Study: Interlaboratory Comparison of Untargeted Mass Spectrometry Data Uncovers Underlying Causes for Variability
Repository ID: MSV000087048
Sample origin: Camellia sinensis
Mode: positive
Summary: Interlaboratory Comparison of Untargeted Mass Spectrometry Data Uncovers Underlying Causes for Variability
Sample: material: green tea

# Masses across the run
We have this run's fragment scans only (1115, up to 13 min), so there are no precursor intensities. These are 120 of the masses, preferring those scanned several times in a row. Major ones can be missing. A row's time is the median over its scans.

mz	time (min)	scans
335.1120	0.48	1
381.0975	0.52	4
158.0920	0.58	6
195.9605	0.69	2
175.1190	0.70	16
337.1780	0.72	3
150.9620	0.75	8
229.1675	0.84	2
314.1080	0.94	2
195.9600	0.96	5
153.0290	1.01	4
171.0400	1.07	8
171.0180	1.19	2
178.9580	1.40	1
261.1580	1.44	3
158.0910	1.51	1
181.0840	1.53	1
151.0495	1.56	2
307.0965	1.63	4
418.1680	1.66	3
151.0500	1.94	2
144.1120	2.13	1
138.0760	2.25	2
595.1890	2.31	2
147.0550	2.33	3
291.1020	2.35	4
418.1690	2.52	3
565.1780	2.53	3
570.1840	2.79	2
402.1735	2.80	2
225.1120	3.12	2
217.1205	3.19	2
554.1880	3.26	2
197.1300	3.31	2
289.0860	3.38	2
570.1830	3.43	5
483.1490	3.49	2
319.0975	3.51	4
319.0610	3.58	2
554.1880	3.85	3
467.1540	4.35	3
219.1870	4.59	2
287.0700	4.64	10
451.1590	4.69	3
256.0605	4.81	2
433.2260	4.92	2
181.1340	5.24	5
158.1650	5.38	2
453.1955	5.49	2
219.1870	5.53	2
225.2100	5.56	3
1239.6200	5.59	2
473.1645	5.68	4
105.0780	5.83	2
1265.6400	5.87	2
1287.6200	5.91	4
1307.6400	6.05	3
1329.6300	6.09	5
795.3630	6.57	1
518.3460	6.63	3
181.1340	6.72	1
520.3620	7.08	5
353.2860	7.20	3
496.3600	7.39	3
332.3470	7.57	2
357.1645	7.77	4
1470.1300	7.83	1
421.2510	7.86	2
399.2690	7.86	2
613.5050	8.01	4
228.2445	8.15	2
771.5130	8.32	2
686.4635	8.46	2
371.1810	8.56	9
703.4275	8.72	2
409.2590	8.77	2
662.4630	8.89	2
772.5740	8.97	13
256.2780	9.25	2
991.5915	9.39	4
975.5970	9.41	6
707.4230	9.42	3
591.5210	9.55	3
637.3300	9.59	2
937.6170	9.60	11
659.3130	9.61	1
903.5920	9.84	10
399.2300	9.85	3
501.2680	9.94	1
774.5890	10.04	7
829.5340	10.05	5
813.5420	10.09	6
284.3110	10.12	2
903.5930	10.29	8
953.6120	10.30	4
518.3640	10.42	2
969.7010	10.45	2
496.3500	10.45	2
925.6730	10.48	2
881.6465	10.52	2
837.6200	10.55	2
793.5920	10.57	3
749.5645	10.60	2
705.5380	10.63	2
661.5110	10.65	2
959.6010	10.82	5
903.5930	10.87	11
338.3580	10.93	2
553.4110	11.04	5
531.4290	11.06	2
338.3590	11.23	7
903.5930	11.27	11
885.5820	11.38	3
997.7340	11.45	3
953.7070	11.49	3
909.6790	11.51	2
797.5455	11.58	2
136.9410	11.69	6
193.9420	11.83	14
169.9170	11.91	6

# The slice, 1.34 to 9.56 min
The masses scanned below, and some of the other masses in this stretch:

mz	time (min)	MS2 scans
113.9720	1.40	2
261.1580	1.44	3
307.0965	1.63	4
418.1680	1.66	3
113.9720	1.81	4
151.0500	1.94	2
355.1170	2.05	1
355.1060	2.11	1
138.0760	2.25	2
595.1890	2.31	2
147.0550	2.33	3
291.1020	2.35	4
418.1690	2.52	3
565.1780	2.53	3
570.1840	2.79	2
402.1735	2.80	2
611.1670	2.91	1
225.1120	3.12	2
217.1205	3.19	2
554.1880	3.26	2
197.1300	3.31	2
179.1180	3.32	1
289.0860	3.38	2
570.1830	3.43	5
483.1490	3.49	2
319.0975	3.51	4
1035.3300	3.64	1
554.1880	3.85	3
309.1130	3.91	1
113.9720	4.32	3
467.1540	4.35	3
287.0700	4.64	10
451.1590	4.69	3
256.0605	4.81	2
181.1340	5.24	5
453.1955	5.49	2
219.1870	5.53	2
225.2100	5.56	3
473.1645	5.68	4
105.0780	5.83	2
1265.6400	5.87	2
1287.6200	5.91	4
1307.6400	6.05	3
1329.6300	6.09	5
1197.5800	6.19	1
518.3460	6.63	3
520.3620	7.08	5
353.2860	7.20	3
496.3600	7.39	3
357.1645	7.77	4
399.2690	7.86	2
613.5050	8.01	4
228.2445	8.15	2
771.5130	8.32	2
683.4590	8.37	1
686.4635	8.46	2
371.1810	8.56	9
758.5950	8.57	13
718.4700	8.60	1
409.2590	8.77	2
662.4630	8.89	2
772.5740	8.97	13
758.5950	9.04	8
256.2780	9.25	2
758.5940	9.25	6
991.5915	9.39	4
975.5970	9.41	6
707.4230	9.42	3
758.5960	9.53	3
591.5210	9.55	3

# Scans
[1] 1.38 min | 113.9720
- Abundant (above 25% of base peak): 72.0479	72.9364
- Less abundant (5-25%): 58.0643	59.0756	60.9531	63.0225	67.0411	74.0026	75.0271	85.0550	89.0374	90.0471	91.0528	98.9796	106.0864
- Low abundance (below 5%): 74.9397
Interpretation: Likely inorganic or metal-containing ion. This scan alone may not settle the call.

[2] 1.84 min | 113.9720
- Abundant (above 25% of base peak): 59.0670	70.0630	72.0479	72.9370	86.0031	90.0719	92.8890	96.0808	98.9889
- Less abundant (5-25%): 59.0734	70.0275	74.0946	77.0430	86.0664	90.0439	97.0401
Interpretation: Likely inorganic or metal-containing ion. This scan alone may not settle the call.

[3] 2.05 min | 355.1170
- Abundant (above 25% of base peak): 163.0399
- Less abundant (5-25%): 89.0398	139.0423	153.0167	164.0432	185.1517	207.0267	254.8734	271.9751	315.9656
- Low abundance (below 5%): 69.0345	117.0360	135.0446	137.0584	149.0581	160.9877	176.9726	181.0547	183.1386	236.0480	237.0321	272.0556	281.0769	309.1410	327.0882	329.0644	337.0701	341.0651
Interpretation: Tentative composition C20H19O6+.
Peak formulas, by exact mass:
  m/z 89.0398 C7H5+
  m/z 153.0167 C7H5O4+
  m/z 163.0399 C9H7O3+
  m/z 327.0882 C18H15O6+ (loss of C2H4)

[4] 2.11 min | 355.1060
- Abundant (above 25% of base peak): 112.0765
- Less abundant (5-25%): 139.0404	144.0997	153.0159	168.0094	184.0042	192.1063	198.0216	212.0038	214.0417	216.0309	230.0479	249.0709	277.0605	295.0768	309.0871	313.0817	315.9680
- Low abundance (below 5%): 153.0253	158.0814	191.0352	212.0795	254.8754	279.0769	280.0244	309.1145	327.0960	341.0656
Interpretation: Tentative composition C16H19O9+. This scan alone may not settle the call. Much of the strong signal is not assigned to this ion.

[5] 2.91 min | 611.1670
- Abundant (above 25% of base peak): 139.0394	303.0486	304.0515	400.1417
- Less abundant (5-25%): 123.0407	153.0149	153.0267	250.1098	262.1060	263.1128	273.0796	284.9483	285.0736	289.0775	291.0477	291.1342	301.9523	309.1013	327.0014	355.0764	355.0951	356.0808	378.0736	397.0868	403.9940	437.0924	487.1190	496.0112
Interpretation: Composition C27H31O16+; not identified further. This scan alone may not settle the call.
Peak formulas, by exact mass:
  m/z 139.0394 C7H7O3+
  m/z 263.1128 C11H19O7+
  m/z 273.0796 C8H17O10+
  m/z 285.0736 C16H13O5+
  m/z 289.0775 C8H17O11+
  m/z 291.0477 C14H11O7+
  m/z 303.0486 C15H11O7+
  m/z 437.0924 C16H21O14+
  m/z 487.1190 C24H23O11+

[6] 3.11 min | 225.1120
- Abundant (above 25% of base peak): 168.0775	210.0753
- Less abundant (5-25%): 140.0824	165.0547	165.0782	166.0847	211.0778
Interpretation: Tentative composition C12H17O4+. This scan alone may not settle the call.

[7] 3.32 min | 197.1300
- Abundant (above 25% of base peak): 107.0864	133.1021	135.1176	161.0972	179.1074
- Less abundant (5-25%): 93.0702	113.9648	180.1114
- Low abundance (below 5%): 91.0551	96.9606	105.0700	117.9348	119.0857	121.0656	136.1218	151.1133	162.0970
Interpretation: Tentative composition C10H17N2O2+.

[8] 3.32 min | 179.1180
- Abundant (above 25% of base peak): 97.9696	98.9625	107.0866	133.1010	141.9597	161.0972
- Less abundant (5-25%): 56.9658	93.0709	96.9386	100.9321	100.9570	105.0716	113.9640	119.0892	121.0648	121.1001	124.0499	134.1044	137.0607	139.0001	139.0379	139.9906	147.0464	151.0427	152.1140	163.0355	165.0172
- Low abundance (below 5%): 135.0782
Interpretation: Tentative composition C10H15N2O+.

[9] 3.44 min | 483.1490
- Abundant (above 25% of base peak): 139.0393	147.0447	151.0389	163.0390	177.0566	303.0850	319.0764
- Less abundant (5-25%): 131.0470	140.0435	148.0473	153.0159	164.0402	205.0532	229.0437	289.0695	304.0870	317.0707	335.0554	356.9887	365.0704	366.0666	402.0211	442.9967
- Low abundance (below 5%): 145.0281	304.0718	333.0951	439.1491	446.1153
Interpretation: Ion C22H27O12+, likely [M+H]+ of C22H26O12; structure open. Class: Flavonoids.
Peak formulas, by exact mass:
  m/z 139.0393 C7H7O3+
  m/z 145.0281 C9H5O2+
  m/z 147.0447 C9H7O2+
  m/z 151.0389 C8H7O3+
  m/z 163.0390 C9H7O3+
  m/z 289.0695 C15H13O6+
  m/z 303.0850 C16H15O6+
  m/z 317.0707 C9H17O12+
  m/z 333.0951 C17H17O7+
  m/z 335.0554 C19H11O6+
  m/z 365.0704 C13H17O12+

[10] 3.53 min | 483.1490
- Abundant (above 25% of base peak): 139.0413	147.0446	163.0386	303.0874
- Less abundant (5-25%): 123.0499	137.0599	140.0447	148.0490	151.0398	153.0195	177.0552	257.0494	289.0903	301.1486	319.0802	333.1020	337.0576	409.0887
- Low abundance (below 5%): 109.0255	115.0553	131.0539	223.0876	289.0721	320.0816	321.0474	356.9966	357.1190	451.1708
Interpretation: Ion C22H27O12+, likely [M+H]+ of C22H26O12; structure open. Class: Flavonoids.
Peak formulas, by exact mass:
  m/z 115.0553 C9H7+
  m/z 137.0599 C8H9O2+
  m/z 147.0446 C9H7O2+
  m/z 151.0398 C8H7O3+
  m/z 153.0195 C7H5O4+
  m/z 163.0386 C9H7O3+
  m/z 177.0552 C10H9O3+
  m/z 257.0494 C7H13O10+
  m/z 289.0721 C15H13O6+
  m/z 289.0903 C12H17O8+
  m/z 303.0874 C16H15O6+
  m/z 319.0802 C16H15O7+
  m/z 321.0474 C11H13O11+
  m/z 333.1020 C10H21O12+
  m/z 337.0576 C15H13O9+
  m/z 357.1190 C16H21O9+

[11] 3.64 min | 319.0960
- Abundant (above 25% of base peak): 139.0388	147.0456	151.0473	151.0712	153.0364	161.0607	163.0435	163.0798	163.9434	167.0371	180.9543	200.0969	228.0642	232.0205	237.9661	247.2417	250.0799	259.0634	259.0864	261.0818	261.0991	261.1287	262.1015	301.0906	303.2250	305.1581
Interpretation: Tentative composition C20H15O4+. This scan alone may not settle the call.

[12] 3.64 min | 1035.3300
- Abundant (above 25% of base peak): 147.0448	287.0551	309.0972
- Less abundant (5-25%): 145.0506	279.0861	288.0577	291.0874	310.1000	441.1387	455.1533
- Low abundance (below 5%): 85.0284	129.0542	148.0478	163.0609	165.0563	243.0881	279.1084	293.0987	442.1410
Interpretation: Tentative composition C48H59O25+.
Peak formulas, by exact mass:
  m/z 85.0284 C4H5O2+
  m/z 145.0506 C6H9O4+
  m/z 147.0448 C9H7O2+
  m/z 279.0861 C14H15O6+
  m/z 287.0551 C15H11O6+
  m/z 291.0874 C15H15O6+
  m/z 309.0972 C15H17O7+
  m/z 441.1387 C20H25O11+

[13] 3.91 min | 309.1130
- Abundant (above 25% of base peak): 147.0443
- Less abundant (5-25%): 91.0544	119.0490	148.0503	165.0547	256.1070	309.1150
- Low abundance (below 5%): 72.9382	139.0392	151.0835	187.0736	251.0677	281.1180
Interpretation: Composition C19H17O4+; not identified further.
Peak formulas, by exact mass:
  m/z 91.0544 C7H7+
  m/z 119.0490 C8H7O+
  m/z 139.0392 C7H7O3+
  m/z 147.0443 C9H7O2+
  m/z 165.0547 C9H9O3+
  m/z 309.1150 C19H17O4+ precursor

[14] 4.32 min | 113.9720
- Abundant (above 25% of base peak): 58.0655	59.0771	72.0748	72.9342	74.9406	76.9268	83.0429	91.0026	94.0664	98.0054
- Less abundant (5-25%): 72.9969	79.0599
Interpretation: Likely inorganic or metal-containing ion. This scan alone may not settle the call.

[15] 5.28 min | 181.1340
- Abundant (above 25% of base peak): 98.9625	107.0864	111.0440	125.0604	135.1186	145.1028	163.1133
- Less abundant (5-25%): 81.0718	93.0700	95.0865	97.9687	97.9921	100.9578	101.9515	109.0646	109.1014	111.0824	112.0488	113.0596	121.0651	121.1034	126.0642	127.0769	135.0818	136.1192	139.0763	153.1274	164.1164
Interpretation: Tentative composition C10H17N2O+. This ion alone may not settle the call. Much of the strong signal is not assigned to this ion.

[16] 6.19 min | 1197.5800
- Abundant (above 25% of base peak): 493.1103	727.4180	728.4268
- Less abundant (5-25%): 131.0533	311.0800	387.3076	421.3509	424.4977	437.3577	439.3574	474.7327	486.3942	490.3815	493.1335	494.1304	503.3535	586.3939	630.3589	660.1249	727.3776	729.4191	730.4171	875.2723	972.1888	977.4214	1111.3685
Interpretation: Ion C61H90NaO22+, likely [M+Na]+ of C61H90O22; structure open. This ion alone may not settle the call.
Peak formulas, by exact mass:
  m/z 421.3509 C23H49O6+
  m/z 437.3577 C25H50NaO4+
  m/z 977.4214 C50H66NaO18+

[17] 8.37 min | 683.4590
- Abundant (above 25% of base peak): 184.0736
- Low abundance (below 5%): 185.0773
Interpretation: Likely siloxane background ion. This scan alone may not settle the call.

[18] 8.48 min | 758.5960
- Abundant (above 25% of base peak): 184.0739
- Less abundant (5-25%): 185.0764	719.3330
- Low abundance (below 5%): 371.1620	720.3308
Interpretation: Ion C43H85NO7P+, likely [M+H]+ of C43H84NO7P; structure open. Class: Glycerophospholipids.

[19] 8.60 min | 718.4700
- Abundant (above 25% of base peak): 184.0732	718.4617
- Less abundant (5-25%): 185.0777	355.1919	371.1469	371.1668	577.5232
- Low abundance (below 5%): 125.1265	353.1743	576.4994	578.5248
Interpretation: Tentatively the lipid PS 31:2 (C37H68NO10P, [M+H]+).
Peak formulas, by exact mass:
  m/z 184.0732 C5H15NO4P+
  m/z 355.1919 C22H27O4+
  m/z 718.4617 C37H69NO10P+ precursor

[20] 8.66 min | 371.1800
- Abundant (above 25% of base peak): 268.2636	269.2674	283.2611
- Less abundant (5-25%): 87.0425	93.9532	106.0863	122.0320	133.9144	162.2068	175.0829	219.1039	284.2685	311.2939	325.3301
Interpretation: Likely siloxane background ion. This scan alone may not settle the call.

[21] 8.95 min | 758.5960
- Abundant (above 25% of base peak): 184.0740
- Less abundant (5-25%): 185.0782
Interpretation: Ion C43H85NO7P+, likely [M+H]+ of C43H84NO7P; structure open. Class: Glycerophospholipids.

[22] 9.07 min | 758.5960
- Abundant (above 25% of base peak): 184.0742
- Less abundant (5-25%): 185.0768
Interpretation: Ion C43H85NO7P+, likely [M+H]+ of C43H84NO7P; structure open. Class: Glycerophospholipids.

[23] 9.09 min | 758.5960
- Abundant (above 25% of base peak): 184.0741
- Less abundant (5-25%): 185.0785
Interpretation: Ion C43H85NO7P+, likely [M+H]+ of C43H84NO7P; structure open. Class: Glycerophospholipids.

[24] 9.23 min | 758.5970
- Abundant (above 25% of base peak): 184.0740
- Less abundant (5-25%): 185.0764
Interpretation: Ion C43H85NO7P+, likely [M+H]+ of C43H84NO7P; structure open. Class: Glycerophospholipids.

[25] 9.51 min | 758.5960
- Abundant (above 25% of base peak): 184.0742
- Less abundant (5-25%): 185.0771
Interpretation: Ion C43H85NO7P+, likely [M+H]+ of C43H84NO7P; structure open. Class: Glycerophospholipids.

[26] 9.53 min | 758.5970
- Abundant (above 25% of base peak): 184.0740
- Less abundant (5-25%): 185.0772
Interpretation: Ion C43H85NO7P+, likely [M+H]+ of C43H84NO7P; structure open. Class: Glycerophospholipids.

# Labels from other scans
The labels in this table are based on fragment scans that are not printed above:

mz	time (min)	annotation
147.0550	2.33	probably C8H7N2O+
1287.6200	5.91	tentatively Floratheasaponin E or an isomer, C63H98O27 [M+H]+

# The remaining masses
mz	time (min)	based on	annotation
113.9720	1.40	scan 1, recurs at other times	probably an inorganic or metal-containing ion (perhaps background, or a peak's tail)
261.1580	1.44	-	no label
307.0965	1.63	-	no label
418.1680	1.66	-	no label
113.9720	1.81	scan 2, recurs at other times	probably an inorganic or metal-containing ion (perhaps background, or a peak's tail)
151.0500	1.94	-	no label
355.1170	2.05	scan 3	tentatively C20H19O6+
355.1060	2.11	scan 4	tentatively C16H19O9+ (the spectrum may be mixed)
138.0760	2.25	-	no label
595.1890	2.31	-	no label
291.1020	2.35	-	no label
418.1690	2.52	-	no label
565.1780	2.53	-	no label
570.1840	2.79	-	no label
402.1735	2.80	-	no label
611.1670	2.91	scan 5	probably C27H31O16+
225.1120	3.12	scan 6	tentatively C12H17O4+
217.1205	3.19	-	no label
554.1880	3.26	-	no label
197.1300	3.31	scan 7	tentatively C10H17N2O2+
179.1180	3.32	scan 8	tentatively C10H15N2O+
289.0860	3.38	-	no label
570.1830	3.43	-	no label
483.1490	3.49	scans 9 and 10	probably C22H26O12 [M+H]+
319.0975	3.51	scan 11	tentatively C20H15O4+
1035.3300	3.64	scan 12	tentatively C48H59O25+
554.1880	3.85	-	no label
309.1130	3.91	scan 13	C19H17O4+
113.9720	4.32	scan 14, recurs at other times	probably an inorganic or metal-containing ion (perhaps background, or a peak's tail)
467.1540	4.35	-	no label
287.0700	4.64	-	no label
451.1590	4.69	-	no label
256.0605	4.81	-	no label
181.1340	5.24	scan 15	tentatively C10H17N2O+ (the spectrum may be mixed)
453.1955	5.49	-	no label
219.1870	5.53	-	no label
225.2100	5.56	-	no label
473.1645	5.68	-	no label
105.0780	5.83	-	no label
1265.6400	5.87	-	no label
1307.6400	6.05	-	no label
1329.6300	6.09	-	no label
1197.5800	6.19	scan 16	probably C61H90O22 [M+Na]+
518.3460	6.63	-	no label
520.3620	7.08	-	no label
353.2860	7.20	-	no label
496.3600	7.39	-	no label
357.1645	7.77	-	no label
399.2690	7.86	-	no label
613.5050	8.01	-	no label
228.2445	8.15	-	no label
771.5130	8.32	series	likely an ethoxylated polymer, in a series 44.026 Da apart in neutral mass
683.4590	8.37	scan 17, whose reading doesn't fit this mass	likely an ethoxylated polymer, in a series 44.026 Da apart in neutral mass
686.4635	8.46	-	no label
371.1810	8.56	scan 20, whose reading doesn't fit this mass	no label
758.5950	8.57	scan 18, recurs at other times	probably C43H84NO7P [M+H]+ (perhaps background, or a peak's tail)
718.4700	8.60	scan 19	tentatively PS 31:2, C37H68NO10P [M+H]+
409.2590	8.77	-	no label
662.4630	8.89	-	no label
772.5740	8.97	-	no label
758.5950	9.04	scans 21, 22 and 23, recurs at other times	probably C43H84NO7P [M+H]+ (perhaps background, or a peak's tail)
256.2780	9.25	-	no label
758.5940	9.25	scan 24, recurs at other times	probably C43H84NO7P [M+H]+ (perhaps background, or a peak's tail)
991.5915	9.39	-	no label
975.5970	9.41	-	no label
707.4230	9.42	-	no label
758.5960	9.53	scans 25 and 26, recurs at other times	probably C43H84NO7P [M+H]+ (perhaps background, or a peak's tail)
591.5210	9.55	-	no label